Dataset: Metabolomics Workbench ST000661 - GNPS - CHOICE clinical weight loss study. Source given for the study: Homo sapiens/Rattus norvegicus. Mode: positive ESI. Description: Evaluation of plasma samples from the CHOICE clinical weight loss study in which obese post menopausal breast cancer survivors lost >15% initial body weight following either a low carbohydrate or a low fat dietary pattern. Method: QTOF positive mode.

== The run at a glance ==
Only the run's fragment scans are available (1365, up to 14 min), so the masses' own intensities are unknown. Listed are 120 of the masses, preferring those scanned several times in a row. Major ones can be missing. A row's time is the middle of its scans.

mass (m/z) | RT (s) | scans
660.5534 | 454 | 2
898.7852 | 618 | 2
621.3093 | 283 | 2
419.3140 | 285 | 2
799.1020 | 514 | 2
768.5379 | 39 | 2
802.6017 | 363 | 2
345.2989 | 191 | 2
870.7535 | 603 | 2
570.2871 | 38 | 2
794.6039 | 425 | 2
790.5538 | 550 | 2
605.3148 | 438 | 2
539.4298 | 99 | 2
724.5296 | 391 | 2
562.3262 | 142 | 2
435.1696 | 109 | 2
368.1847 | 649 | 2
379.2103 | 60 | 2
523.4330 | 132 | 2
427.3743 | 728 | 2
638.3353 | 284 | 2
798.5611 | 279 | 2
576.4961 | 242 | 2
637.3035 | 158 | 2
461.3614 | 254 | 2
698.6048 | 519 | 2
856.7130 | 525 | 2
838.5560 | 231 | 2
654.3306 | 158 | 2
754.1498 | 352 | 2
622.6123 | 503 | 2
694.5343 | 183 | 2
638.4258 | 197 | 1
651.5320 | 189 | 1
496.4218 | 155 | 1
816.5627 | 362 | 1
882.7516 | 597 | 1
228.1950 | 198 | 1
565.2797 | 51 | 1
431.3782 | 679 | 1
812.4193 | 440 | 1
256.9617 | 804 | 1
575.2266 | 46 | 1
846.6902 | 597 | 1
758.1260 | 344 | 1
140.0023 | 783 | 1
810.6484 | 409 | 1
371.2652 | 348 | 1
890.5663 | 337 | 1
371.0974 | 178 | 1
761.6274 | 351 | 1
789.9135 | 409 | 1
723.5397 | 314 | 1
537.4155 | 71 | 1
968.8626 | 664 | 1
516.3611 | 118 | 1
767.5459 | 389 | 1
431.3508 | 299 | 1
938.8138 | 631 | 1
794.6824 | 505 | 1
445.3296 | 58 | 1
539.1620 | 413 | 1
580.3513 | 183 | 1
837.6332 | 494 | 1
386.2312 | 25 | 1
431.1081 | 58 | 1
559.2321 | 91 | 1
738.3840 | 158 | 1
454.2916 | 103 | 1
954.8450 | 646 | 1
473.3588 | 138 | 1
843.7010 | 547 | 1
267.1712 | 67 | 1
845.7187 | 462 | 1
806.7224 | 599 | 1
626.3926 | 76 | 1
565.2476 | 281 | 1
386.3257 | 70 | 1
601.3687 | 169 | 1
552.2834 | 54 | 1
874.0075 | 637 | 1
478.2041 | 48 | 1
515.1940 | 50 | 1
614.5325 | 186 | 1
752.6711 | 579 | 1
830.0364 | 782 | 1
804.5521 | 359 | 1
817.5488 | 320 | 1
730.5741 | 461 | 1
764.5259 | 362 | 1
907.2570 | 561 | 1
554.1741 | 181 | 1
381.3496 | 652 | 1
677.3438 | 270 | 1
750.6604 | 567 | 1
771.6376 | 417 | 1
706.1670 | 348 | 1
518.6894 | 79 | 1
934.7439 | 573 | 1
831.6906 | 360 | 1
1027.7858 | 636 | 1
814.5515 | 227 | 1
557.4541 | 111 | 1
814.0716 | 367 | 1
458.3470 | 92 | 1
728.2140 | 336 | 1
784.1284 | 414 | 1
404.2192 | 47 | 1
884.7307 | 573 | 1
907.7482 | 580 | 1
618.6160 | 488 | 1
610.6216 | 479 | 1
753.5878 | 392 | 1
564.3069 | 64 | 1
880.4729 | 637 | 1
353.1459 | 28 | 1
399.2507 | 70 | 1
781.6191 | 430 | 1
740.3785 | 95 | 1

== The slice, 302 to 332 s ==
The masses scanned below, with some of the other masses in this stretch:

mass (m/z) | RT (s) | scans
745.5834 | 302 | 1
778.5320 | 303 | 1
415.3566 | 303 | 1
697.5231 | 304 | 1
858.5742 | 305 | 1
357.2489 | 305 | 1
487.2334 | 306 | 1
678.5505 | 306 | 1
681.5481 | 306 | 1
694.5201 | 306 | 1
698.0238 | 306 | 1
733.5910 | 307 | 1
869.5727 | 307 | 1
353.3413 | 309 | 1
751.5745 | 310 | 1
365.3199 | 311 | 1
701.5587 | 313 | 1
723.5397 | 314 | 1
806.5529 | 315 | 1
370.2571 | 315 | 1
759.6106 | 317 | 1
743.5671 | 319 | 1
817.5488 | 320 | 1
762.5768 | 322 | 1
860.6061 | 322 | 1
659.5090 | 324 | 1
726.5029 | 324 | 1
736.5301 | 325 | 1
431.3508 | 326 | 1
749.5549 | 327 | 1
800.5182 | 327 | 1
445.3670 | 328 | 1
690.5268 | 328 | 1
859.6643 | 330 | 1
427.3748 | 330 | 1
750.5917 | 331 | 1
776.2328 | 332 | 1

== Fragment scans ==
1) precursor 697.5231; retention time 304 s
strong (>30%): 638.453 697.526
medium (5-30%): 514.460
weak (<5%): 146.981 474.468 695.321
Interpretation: [M+Na]+ of SM 32:1;O2, C37H75N2O6P. (p = 0.96).
Peaks:
  697.526: C37H75N2NaO6P+ precursor
  638.453: C34H66NNaO6P+ loss of C3H9N

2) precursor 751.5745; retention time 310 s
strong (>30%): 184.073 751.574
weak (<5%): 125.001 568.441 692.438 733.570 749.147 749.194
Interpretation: Candidate ion formulas, none certain: C41H85O7P2+, score 0.15. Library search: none.

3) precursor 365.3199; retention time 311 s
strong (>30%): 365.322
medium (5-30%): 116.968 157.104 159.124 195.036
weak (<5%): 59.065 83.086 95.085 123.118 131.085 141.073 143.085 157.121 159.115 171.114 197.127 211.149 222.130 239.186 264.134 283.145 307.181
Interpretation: Fragments with one fitting formula: 143.085 C11H11+, 131.085 C10H11+, 95.085 C7H11+, 83.086 C6H11+. No confident formula. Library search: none.

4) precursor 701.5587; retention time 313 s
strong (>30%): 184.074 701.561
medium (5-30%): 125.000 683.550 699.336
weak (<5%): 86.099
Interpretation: sphingomyelin; SM 34:2;O2; C39H77N2O6P; [M+H]+. Only the total of carbons and double bonds is known.
Peaks:
  701.561: C39H78N2O6P+ precursor
  683.550: C39H76N2O5P+ loss of H2O
  184.074: C5H15NO4P+
  125.000: C2H6O4P+

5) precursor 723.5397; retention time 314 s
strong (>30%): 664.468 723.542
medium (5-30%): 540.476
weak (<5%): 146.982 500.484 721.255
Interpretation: Appears at about the same time as scan 4, and together they fit one molecule, C39H77N2O6P, as [M+H]+ there and [M+Na]+ here. A weak lead: SM 34:2;O2, C39H77N2O6P, [M+Na]+. (p = 0.55).
Peaks:
  723.542: C39H77N2NaO6P+ precursor
  664.468: C36H68NNaO6P+ loss of C3H9N

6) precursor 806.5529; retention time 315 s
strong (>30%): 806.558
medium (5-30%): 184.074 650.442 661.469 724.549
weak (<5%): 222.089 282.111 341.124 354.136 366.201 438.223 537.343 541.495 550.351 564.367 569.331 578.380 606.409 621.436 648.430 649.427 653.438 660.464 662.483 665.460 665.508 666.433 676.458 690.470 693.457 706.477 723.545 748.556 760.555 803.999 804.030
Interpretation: Tentative composition C42H81NO11P+. (p = 0.51).
Peaks:
  806.558: C42H81NO11P+ precursor
  724.549: C38H79NO9P+ loss of C4H2O2
  690.470: C36H69NO9P+ loss of C6H12O2
  676.458: C35H67NO9P+ loss of C7H14O2
  660.464: C35H67NO8P+ loss of C7H14O3
  653.438: C33H66O10P+ loss of C9H15NO
  650.442: C33H65NO9P+ loss of C9H16O2
  550.351: C27H53NO8P+
  354.136: C20H20NO5+
  341.124: C16H21O8+
  222.089: C8H17NO4P+
  184.074: C5H15NO4P+

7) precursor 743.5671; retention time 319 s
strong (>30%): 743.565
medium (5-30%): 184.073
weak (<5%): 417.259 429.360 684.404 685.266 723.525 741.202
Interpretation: Candidate ion formulas, none certain: C41H80N2O7P+, score 0.09. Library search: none.

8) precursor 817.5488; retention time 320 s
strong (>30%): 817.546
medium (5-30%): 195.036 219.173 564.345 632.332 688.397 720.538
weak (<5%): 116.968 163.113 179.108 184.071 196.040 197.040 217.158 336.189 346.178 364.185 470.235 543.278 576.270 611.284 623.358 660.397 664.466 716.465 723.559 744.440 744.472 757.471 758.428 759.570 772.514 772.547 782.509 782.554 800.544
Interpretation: Tentative composition C48H73N4O7+. A better scan would help confirm this. (p = 0.73).
Peaks:
  817.546: C48H73N4O7+ precursor
  782.509: C48H68N3O6+ loss of H2O + NH3
  720.538: C47H68N4O2+•
  716.465: C43H62N3O6+ loss of C5H11NO
  688.397: C40H54N3O7+ loss of C8H19N
  664.466: C40H62N3O5+ loss of C8H11NO2
  632.332: C36H46N3O7+ loss of C12H27N
  623.358: C35H49N3O7+•
  576.270: C32H38N3O7+
  564.345: C33H46N3O5+
  470.235: C30H32NO4+
  184.071: C7H10N3O3+

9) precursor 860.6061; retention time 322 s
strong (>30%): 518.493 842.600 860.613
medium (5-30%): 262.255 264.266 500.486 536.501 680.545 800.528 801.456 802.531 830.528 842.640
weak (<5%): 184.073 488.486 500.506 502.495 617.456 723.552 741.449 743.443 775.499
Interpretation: A weak lead: Hex2Cer 34:2;O2, C46H85NO13, [M+H]+. (p = 0.80).
Peaks:
  860.613: C46H86NO13+ precursor
  842.600: C46H84NO12+ loss of H2O
  802.531: C42H76NO13+ loss of C4H10
  800.528: C43H76O13+•
  680.545: C40H74NO7+ loss of C6H12O6
  518.493: C34H64NO2+
  500.486: C34H62NO+
  488.486: C33H62NO+

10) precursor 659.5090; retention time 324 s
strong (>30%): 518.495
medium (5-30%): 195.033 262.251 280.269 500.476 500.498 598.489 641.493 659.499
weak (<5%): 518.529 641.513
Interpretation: A weak lead: PE-Cer 34:2;O2, C36H71N2O6P, [M+H]+. (p = 0.51).
Peaks:
  518.529: C35H68NO+ loss of CH4NO5P
  518.495: C34H64NO2+ loss of C2H8NO4P

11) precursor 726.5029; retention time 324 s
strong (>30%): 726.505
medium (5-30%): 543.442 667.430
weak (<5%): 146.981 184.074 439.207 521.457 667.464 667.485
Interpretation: [M+Na]+ of PC 30:1, C38H74NO8P. (p = 0.97).
Peaks:
  726.505: C38H74NNaO8P+ precursor
  667.430: C35H65NaO8P+ loss of C3H9N

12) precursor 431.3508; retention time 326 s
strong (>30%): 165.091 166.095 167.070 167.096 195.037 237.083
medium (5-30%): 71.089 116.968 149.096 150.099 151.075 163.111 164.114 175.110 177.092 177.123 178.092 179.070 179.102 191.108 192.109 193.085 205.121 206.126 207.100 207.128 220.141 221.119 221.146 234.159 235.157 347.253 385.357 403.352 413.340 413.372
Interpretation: Ion formula C28H47O3+; adduct and structure open. A better scan would help confirm this.

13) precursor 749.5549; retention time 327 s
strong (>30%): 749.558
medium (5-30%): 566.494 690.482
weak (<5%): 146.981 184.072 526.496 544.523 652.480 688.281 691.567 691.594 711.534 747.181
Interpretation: C41H79N2NaO6P+; most likely C41H79N2O6P as [M+Na]+. No structure assigned. (p = 0.99).
Peaks:
  749.558: C41H79N2NaO6P+ precursor
  690.482: C38H70NNaO6P+ loss of C3H9N

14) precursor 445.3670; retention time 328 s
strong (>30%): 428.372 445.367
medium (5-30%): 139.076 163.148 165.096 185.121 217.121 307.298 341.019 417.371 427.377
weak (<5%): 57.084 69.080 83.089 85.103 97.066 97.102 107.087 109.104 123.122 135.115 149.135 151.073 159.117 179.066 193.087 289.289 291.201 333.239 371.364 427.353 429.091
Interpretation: Tentative composition C29H49O3+. A better scan would help confirm this.

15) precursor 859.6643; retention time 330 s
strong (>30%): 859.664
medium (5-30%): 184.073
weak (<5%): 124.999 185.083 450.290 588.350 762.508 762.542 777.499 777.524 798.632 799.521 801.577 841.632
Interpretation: Probably SM 46:7;O2, C51H91N2O6P, as [M+H]+. A better scan would help confirm this. (p = 0.74).
Peaks:
  859.664: C51H92N2O6P+ precursor
  184.073: C5H15NO4P+

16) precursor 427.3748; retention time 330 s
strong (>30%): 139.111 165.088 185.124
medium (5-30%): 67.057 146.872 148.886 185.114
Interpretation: Tentative composition C26H51O4+. A better scan would help confirm this.

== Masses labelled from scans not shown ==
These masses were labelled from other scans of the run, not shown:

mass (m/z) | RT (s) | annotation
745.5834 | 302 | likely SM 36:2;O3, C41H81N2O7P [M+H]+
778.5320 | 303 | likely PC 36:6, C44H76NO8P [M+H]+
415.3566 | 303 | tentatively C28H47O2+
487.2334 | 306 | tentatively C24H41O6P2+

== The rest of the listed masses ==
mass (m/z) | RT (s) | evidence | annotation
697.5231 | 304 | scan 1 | SM 32:1;O2, C37H75N2O6P [M+Na]+
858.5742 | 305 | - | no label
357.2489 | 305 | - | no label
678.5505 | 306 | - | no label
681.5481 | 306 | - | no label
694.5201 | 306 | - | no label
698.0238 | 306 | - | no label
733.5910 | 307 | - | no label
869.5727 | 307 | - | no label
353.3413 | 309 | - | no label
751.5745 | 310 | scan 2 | no label
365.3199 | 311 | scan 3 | no label
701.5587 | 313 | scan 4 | SM 34:2;O2, C39H77N2O6P [M+H]+
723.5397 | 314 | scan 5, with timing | probably [M+Na]+ of the molecule that gives 701.5587 (SM 34:2;O2)
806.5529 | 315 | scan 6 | tentatively C42H81NO11P+
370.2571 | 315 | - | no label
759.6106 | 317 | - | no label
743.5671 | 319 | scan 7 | no label
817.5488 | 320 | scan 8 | tentatively C48H73N4O7+
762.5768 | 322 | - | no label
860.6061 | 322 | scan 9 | tentatively Hex2Cer 34:2;O2, C46H85NO13 [M+H]+
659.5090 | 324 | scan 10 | tentatively PE-Cer 34:2;O2, C36H71N2O6P [M+H]+
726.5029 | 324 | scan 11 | PC 30:1, C38H74NO8P [M+Na]+
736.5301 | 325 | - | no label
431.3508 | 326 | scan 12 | probably C28H47O3+
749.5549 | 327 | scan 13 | probably C41H79N2O6P [M+Na]+
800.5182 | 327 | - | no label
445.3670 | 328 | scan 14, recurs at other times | tentatively C29H49O3+ (perhaps background, or a peak's tail)
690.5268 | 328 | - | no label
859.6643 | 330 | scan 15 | likely SM 46:7;O2, C51H91N2O6P [M+H]+
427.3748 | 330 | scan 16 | tentatively C26H51O4+
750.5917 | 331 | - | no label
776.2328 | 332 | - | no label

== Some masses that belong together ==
- At 313 s, 2 masses probably come from one molecule, SM 34:2;O2 (C39H77N2O6P): 701.5587 [M+H]+ and 723.5397 [M+Na]+.